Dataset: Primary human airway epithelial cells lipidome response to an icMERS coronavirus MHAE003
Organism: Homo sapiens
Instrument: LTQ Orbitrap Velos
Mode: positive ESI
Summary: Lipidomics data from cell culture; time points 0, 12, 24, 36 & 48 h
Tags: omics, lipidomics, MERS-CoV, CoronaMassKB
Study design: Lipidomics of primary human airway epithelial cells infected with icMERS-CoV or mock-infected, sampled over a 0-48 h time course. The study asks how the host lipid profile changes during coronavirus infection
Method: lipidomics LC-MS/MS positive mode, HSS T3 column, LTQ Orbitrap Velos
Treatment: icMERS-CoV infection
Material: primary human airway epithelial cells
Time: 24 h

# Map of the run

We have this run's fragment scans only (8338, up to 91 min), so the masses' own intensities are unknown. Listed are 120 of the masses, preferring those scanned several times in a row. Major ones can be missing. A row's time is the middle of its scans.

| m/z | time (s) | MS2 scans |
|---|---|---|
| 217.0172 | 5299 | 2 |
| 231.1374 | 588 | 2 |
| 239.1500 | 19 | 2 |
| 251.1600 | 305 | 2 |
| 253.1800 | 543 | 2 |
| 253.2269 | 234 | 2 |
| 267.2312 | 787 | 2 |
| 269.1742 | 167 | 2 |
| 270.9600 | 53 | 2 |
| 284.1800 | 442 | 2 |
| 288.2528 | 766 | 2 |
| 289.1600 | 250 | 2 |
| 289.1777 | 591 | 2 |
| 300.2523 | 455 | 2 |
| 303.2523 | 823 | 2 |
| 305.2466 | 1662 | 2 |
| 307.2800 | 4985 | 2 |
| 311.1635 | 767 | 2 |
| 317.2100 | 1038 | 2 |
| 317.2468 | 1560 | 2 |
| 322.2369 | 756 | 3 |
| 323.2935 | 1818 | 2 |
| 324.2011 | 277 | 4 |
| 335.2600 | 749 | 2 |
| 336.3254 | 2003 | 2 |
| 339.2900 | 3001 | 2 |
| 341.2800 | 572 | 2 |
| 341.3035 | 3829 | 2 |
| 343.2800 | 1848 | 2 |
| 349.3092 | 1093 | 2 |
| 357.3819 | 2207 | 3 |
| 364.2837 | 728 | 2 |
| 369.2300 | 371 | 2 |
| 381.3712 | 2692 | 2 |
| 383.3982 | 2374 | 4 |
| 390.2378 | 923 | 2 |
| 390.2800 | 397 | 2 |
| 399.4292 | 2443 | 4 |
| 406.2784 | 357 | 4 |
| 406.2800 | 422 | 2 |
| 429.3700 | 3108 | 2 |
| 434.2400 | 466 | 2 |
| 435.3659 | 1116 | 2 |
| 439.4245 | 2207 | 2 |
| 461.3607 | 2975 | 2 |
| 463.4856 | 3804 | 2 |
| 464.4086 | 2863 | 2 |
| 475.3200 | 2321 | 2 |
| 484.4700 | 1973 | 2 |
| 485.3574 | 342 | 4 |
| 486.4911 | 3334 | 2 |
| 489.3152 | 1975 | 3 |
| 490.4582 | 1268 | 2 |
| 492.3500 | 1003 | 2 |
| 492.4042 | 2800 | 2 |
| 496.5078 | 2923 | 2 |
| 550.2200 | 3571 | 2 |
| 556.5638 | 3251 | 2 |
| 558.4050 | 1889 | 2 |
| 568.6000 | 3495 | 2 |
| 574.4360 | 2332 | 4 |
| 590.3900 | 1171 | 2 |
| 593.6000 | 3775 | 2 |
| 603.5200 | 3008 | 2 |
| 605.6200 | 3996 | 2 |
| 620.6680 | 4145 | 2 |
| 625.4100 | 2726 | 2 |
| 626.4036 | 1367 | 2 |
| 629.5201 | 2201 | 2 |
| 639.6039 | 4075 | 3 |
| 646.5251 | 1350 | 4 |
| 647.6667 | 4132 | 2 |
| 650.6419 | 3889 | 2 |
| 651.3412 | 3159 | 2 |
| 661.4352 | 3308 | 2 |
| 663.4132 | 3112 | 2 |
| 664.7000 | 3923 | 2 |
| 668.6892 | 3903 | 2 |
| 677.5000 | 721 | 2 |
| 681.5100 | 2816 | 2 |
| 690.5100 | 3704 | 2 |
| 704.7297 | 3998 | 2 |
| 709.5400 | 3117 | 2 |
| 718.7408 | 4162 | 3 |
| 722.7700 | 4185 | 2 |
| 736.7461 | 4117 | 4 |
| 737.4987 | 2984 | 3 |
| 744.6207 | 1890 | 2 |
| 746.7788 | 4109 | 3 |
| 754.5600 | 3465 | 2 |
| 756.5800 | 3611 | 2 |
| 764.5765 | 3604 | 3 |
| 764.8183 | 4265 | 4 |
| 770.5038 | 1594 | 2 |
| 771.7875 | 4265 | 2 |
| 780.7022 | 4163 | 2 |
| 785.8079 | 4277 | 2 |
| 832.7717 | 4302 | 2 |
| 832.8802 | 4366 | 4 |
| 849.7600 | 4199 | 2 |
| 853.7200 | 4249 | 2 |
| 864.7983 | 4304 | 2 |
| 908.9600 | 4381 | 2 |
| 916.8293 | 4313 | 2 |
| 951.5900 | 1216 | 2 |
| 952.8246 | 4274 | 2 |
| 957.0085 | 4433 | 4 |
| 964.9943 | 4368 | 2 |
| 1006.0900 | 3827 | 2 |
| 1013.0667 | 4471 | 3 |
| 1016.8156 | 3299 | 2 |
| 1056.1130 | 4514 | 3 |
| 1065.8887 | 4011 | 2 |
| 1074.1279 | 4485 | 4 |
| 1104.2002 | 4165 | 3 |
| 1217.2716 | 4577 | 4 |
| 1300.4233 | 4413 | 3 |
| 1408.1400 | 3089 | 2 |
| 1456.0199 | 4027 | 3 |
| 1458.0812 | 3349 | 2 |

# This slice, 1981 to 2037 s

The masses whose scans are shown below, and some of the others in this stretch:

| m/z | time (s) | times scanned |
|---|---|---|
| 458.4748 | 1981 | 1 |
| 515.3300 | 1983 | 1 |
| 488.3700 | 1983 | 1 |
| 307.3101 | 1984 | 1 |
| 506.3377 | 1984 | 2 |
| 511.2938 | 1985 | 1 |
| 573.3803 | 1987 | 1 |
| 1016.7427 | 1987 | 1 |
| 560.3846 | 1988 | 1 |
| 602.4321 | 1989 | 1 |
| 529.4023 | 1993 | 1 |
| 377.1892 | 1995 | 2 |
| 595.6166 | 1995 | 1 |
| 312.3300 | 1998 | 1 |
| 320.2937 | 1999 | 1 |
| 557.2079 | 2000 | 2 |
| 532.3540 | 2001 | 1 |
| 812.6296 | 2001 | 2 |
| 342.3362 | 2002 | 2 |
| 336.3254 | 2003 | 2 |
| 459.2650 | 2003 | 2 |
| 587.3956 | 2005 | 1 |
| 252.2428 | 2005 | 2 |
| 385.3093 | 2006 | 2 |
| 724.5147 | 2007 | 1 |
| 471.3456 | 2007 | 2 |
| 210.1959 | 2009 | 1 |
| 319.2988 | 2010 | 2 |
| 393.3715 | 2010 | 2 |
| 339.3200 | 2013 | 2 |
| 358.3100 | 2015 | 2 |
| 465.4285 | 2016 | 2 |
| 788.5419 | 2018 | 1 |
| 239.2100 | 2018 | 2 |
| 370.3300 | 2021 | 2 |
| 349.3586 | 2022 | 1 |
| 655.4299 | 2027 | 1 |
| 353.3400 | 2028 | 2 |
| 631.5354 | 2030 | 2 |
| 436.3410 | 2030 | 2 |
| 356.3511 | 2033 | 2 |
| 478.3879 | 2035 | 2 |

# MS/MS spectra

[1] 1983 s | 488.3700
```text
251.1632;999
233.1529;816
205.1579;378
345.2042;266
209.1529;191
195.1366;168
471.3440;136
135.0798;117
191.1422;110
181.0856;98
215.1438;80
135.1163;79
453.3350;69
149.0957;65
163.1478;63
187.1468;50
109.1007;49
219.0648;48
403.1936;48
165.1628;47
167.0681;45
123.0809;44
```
C30H50NO4+; most likely C30H46O4 as [M+NH4]+. No structure assigned.
Assigned peaks:
- m/z 109.1007 C8H13+
- m/z 123.0809 C8H11O+
- m/z 135.0798 C9H11O+
- m/z 135.1163 C10H15+
- m/z 149.0957 C10H13O+
- m/z 163.1478 C12H19+
- m/z 165.1628 C12H21+
- m/z 181.0856 C10H13O3+
- m/z 187.1468 C14H19+
- m/z 191.1422 C13H19O+
- m/z 195.1366 C12H19O2+
- m/z 205.1579 C14H21O+
- m/z 209.1529 C13H21O2+
- m/z 215.1438 C15H19O+
- m/z 219.0648 C12H11O4+
- m/z 233.1529 C15H21O2+
- m/z 251.1632 C15H23O3+
- m/z 345.2042 C21H29O4+
- m/z 453.3350 C30H45O3+ (loss of H2O + NH3)
- m/z 471.3440 C30H47O4+ (loss of NH3)

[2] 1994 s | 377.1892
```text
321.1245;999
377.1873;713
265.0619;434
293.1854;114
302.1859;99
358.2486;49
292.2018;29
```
Tentative composition C21H30O4P+.
Chance of each structure for C21H29O4P [M+H]+:
- bis(4-tert-butylphenyl) methyl phosphate, COP(=O)(Oc1ccc(C(C)(C)C)cc1)Oc1ccc(C(C)(C)C)cc1, p=10%
- bis(2-tert-butylphenyl) methyl phosphate, COP(=O)(Oc1ccccc1C(C)(C)C)Oc1ccccc1C(C)(C)C, p=4%
- other, p=86%
Assigned peaks:
- m/z 265.0619 C13H14O4P+
- m/z 321.1245 C17H22O4P+ (loss of C4H8)
- m/z 377.1873 precursor

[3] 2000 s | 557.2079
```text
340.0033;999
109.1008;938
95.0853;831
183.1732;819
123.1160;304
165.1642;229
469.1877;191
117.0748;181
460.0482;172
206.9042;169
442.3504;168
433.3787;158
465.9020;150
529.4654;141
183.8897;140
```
By mass alone: 165.1642 C12H21+, 123.1160 C9H15+, 109.1008 C8H13+, 95.0853 C7H11+.

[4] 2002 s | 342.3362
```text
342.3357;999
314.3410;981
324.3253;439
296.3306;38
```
C21H44NO2+; most likely C21H43NO2 as [M+H]+. No structure assigned.
Assigned peaks:
- m/z 314.3410 C20H44NO+ (loss of CO)
- m/z 324.3253 C21H42NO+ (loss of H2O)
- m/z 342.3357 precursor

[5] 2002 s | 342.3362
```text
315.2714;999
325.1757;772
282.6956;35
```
Tentative composition C21H44NO2+. Some main peaks are unassigned, so the spectrum may be mixed.

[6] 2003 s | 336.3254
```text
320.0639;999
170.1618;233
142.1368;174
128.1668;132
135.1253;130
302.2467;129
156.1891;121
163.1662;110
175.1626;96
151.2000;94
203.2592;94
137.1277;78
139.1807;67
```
The ion is C22H42NO+. A better scan would help confirm this. Some main peaks are unassigned, so the spectrum may be mixed.

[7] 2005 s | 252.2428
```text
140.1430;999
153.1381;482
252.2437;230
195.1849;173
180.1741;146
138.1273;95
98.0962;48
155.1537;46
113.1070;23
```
C15H30N3+; most likely C15H29N3 as [M+H]+. No structure assigned.
Assigned peaks:
- m/z 98.0962 C6H12N+
- m/z 138.1273 C9H16N+
- m/z 140.1430 C9H18N+
- m/z 153.1381 C9H17N2+ (loss of C6H13N)
- m/z 155.1537 C9H19N2+ (loss of C6H11N)
- m/z 180.1741 C12H22N+ (loss of C3H8N2)
- m/z 195.1849 C12H23N2+ (loss of C3H7N)
- m/z 252.2437 precursor

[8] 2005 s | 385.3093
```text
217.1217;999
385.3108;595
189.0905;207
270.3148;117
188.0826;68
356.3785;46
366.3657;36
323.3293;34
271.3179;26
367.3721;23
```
Ranked ion formulas (unconfirmed): C26H41O2+, score 0.62. Under C26H41O2+: assigned product ions: 217.1217 C14H17O2+, 189.0905 C12H13O2+.

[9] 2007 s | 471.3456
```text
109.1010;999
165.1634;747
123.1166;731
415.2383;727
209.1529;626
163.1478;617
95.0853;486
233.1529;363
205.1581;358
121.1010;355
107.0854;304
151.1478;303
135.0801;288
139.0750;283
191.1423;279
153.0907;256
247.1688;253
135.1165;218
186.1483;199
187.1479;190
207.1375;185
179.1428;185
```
Tentative composition C30H47O4+.
Assigned peaks:
- m/z 95.0853 C7H11+
- m/z 107.0854 C8H11+
- m/z 109.1010 C8H13+
- m/z 121.1010 C9H13+
- m/z 123.1166 C9H15+
- m/z 135.0801 C9H11O+
- m/z 135.1165 C10H15+
- m/z 139.0750 C8H11O2+
- m/z 151.1478 C11H19+
- m/z 153.0907 C9H13O2+
- m/z 163.1478 C12H19+
- m/z 165.1634 C12H21+
- m/z 179.1428 C12H19O+
- m/z 187.1479 C14H19+
- m/z 191.1423 C13H19O+
- m/z 205.1581 C14H21O+
- m/z 207.1375 C13H19O2+
- m/z 209.1529 C13H21O2+
- m/z 233.1529 C15H21O2+
- m/z 247.1688 C16H23O2+

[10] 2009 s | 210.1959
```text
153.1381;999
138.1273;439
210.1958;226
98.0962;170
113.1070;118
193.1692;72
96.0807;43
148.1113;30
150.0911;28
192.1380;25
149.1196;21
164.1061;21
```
C12H24N3+; most likely C12H23N3 as [M+H]+. No structure assigned.
Assigned peaks:
- m/z 96.0807 C6H10N+
- m/z 98.0962 C6H12N+
- m/z 113.1070 C6H13N2+ (loss of C6H11N)
- m/z 138.1273 C9H16N+ (loss of C3H8N2)
- m/z 153.1381 C9H17N2+ (loss of C3H7N)
- m/z 193.1692 C12H21N2+ (loss of NH3)
- m/z 210.1958 precursor

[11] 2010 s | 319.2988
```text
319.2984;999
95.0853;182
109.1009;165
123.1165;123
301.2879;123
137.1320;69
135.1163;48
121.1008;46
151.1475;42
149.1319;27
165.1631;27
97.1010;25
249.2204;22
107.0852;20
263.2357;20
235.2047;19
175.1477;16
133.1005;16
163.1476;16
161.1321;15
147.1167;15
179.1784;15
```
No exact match. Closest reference: FA 18:2 ([M+H-H2O]+ 263.2369), shifted by +56.0626 (+C4H8). Ion formula C22H39O+. Probably C4H8 more (longer chain); the site is not known. The formula is firmer than the structure.
Assigned peaks:
- m/z 95.0853 C7H11+
- m/z 97.1010 C7H13+
- m/z 107.0852 C8H11+
- m/z 109.1009 C8H13+
- m/z 121.1008 C9H13+
- m/z 123.1165 C9H15+
- m/z 133.1005 C10H13+
- m/z 135.1163 C10H15+
- m/z 137.1320 C10H17+
- m/z 147.1167 C11H15+
- m/z 149.1319 C11H17+
- m/z 151.1475 C11H19+
- m/z 161.1321 C12H17+
- m/z 163.1476 C12H19+
- m/z 165.1631 C12H21+
- m/z 175.1477 C13H19+
- m/z 179.1784 C13H23+
- m/z 235.2047 C16H27O+ (loss of C6H12)
- m/z 263.2357 C18H31O+ (loss of C4H8)
- m/z 301.2879 C22H37+ (loss of H2O)
- m/z 319.2984 precursor

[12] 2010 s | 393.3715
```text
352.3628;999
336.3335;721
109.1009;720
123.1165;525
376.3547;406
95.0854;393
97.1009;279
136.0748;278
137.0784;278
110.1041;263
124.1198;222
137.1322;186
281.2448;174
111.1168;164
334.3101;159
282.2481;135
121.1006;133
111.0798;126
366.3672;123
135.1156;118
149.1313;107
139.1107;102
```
Tentative composition C26H49O2+.

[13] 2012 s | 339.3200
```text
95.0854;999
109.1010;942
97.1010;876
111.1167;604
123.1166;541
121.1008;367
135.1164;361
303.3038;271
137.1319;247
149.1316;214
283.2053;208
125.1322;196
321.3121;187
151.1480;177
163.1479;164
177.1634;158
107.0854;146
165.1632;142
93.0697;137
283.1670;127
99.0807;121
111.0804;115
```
By mass alone: 137.1319 C10H17+, 135.1164 C10H15+, 125.1322 C9H17+, 123.1166 C9H15+, 121.1008 C9H13+, 111.1167 C8H15+, 109.1010 C8H13+, 107.0854 C8H11+, 99.0807 C6H11O+, 97.1010 C7H13+, 95.0854 C7H11+, 93.0697 C7H9+.

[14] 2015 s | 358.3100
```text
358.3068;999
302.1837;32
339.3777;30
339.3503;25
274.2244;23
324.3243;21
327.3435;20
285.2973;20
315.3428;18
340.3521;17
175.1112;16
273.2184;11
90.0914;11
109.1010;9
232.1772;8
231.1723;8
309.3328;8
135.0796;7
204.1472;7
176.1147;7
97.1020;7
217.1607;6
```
Neutral losses: H2S to 324.3243. By mass alone: 109.1010 C8H13+, 97.1020 C7H13+, 90.0914 C4H12NO+.

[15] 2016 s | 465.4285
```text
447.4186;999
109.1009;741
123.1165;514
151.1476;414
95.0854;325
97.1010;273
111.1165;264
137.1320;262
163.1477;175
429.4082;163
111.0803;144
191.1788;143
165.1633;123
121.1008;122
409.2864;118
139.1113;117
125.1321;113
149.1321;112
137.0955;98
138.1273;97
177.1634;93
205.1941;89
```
The ion is C30H57O3+.
Assigned peaks:
- m/z 95.0854 C7H11+
- m/z 97.1010 C7H13+
- m/z 109.1009 C8H13+
- m/z 111.0803 C7H11O+
- m/z 111.1165 C8H15+
- m/z 121.1008 C9H13+
- m/z 123.1165 C9H15+
- m/z 125.1321 C9H17+
- m/z 137.0955 C9H13O+
- m/z 137.1320 C10H17+
- m/z 139.1113 C9H15O+
- m/z 149.1321 C11H17+
- m/z 151.1476 C11H19+
- m/z 163.1477 C12H19+
- m/z 165.1633 C12H21+
- m/z 177.1634 C13H21+
- m/z 191.1788 C14H23+
- m/z 205.1941 C15H25+
- m/z 429.4082 C30H53O+ (loss of 2 H2O)
- m/z 447.4186 C30H55O2+ (loss of H2O)

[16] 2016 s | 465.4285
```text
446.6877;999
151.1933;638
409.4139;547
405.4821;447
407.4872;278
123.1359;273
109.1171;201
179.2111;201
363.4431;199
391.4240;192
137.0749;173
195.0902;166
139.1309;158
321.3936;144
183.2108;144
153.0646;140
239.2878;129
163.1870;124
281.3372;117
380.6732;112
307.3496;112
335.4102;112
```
The ion is C30H57O3+. A better scan would help confirm this. Some main peaks are unassigned, so the spectrum may be mixed.

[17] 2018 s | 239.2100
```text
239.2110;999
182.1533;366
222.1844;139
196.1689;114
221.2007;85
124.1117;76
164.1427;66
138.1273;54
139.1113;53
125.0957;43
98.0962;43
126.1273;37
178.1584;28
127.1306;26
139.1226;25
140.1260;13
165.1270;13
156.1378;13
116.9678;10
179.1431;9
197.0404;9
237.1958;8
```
C14H27N2O+; most likely C14H26N2O as [M+H]+. No structure assigned.
Assigned peaks:
- m/z 98.0962 C6H12N+
- m/z 124.1117 C8H14N+
- m/z 125.0957 C8H13O+
- m/z 126.1273 C8H16N+
- m/z 138.1273 C9H16N+
- m/z 139.1113 C9H15O+
- m/z 139.1226 C8H15N2+
- m/z 164.1427 C11H18N+ (loss of C3H9NO)
- m/z 178.1584 C12H20N+ (loss of C2H7NO)
- m/z 182.1533 C11H20NO+ (loss of C3H7N)
- m/z 196.1689 C12H22NO+ (loss of C2H5N)
- m/z 221.2007 C14H25N2+ (loss of H2O)
- m/z 222.1844 C14H24NO+ (loss of NH3)
- m/z 239.2110 precursor

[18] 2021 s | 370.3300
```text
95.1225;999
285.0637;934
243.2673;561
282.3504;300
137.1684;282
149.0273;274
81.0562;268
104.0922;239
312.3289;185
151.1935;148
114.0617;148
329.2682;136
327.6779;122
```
Tentative composition C22H44NO3+. Some main peaks are unassigned, so the spectrum may be mixed.

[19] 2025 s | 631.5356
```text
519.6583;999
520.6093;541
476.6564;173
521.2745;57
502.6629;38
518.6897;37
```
Reads as inorganic or metal-containing ion. A better scan would help confirm this.

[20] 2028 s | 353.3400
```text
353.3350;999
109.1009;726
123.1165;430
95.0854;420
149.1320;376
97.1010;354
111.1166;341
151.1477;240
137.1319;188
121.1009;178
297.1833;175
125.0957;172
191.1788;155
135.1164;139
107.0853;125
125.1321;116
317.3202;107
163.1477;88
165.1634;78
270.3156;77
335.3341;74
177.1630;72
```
C23H45O2+; most likely C23H44O2 as [M+H]+. No structure assigned.
Assigned peaks:
- m/z 95.0854 C7H11+
- m/z 97.1010 C7H13+
- m/z 107.0853 C8H11+
- m/z 109.1009 C8H13+
- m/z 111.1166 C8H15+
- m/z 121.1009 C9H13+
- m/z 123.1165 C9H15+
- m/z 125.0957 C8H13O+
- m/z 125.1321 C9H17+
- m/z 135.1164 C10H15+
- m/z 137.1319 C10H17+
- m/z 149.1320 C11H17+
- m/z 151.1477 C11H19+
- m/z 163.1477 C12H19+
- m/z 165.1634 C12H21+
- m/z 177.1630 C13H21+
- m/z 191.1788 C14H23+
- m/z 317.3202 C23H41+ (loss of 2 H2O)

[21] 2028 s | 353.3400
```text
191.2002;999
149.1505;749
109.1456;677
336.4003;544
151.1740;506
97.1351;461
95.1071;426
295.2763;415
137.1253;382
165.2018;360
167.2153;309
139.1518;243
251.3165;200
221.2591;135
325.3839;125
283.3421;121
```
The ion is C23H45O2+. A better scan would help confirm this. Some main peaks are unassigned, so the spectrum may be mixed.

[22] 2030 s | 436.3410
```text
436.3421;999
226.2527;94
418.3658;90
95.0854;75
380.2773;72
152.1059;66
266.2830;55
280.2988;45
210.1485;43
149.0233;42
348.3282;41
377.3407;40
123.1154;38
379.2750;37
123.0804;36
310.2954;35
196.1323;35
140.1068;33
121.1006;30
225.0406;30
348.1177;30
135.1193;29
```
Tentative composition C26H46NO4+.
Assigned peaks:
- m/z 95.0854 C7H11+
- m/z 121.1006 C9H13+
- m/z 123.0804 C8H11O+
- m/z 123.1154 C9H15+
- m/z 140.1068 C8H14NO+
- m/z 149.0233 C8H5O3+
- m/z 152.1059 C9H14NO+
- m/z 196.1323 C11H18NO2+
- m/z 210.1485 C12H20NO2+
- m/z 226.2527 C15H32N+
- m/z 266.2830 C18H36N+
- m/z 280.2988 C19H38N+
- m/z 377.3407 C25H45O2+ (loss of CHNO2)
- m/z 380.2773 C22H38NO4+ (loss of C4H8)
- m/z 436.3421 precursor

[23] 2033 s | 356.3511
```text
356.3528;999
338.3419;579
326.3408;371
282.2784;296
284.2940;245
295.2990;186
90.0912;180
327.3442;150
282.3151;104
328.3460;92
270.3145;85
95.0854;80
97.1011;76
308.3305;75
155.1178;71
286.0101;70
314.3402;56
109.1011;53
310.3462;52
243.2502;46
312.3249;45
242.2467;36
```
C22H46NO2+; most likely C22H45NO2 as [M+H]+. No structure assigned.
Assigned peaks:
- m/z 90.0912 C4H12NO+
- m/z 95.0854 C7H11+
- m/z 97.1011 C7H13+
- m/z 109.1011 C8H13+
- m/z 242.2467 C15H32NO+
- m/z 270.3145 C18H40N+ (loss of C4H6O2)
- m/z 282.2784 C18H36NO+ (loss of C4H10O)
- m/z 282.3151 C19H40N+ (loss of C3H6O2)
- m/z 284.2940 C18H38NO+ (loss of C4H8O)
- m/z 295.2990 C20H39O+ (loss of C2H7NO)
- m/z 308.3305 C21H42N+ (loss of CH4O2)
- m/z 310.3462 C21H44N+ (loss of CH2O2)
- m/z 312.3249 C20H42NO+ (loss of C2H4O)
- m/z 314.3402 C20H44NO+ (loss of C2H2O)
- m/z 326.3408 C21H44NO+ (loss of CH2O)
- m/z 338.3419 C22H44NO+ (loss of H2O)
- m/z 356.3528 precursor

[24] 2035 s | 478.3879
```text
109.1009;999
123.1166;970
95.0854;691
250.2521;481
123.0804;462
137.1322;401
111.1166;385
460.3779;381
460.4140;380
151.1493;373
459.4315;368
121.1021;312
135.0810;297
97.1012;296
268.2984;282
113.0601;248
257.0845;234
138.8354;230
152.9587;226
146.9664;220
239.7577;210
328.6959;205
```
Tentative composition C29H52NO4+.
Assigned peaks:
- m/z 95.0854 C7H11+
- m/z 97.1012 C7H13+
- m/z 109.1009 C8H13+
- m/z 111.1166 C8H15+
- m/z 113.0601 C6H9O2+
- m/z 121.1021 C9H13+
- m/z 123.0804 C8H11O+
- m/z 123.1166 C9H15+
- m/z 135.0810 C9H11O+
- m/z 137.1322 C10H17+
- m/z 250.2521 C17H32N+
- m/z 268.2984 C18H38N+
- m/z 460.3779 C29H50NO3+ (loss of H2O)

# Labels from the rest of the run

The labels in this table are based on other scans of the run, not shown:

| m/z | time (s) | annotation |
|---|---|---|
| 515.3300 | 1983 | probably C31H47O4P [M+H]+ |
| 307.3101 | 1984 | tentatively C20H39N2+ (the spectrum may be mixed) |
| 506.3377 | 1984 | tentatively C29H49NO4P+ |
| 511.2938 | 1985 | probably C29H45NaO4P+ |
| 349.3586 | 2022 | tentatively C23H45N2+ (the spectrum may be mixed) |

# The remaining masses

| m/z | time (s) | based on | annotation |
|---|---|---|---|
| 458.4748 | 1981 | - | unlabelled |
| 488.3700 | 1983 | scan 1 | probably C30H46O4 [M+NH4]+ |
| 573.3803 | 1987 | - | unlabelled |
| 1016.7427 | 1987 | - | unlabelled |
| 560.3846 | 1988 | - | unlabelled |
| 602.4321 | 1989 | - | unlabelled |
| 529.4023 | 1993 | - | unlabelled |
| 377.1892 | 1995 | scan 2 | tentatively C21H30O4P+ |
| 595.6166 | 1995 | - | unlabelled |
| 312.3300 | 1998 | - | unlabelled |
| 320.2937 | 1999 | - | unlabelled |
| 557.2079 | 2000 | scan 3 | unlabelled |
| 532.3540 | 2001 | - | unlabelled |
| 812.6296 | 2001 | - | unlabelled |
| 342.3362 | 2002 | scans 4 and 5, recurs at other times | probably C21H43NO2 [M+H]+ (perhaps background, or a peak's tail) |
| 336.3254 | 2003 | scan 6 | probably C22H42NO+ (the spectrum may be mixed) |
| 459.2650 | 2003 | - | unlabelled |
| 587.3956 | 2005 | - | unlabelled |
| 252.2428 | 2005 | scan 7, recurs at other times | probably C15H29N3 [M+H]+ (perhaps background, or a peak's tail) |
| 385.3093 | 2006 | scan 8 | unlabelled |
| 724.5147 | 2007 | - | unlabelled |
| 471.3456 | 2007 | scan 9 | tentatively C30H47O4+ |
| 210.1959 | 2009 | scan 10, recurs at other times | probably C12H23N3 [M+H]+ (perhaps background, or a peak's tail) |
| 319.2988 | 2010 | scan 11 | C22H39O+ |
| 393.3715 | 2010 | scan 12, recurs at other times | tentatively C26H49O2+ (perhaps background, or a peak's tail) |
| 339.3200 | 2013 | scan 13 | unlabelled |
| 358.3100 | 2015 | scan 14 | unlabelled |
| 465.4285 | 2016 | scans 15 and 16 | C30H57O3+ |
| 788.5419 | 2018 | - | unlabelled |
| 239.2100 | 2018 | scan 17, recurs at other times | probably C14H26N2O [M+H]+ (perhaps background, or a peak's tail) |
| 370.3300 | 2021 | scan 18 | tentatively C22H44NO3+ (the spectrum may be mixed) |
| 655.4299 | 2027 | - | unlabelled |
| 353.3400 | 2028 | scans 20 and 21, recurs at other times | probably C23H44O2 [M+H]+ (perhaps background, or a peak's tail) |
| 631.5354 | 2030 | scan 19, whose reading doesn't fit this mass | unlabelled |
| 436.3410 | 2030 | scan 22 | tentatively C26H46NO4+ |
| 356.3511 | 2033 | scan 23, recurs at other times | probably C22H45NO2 [M+H]+ (perhaps background, or a peak's tail) |
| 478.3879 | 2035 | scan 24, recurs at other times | tentatively C29H52NO4+ (perhaps background, or a peak's tail) |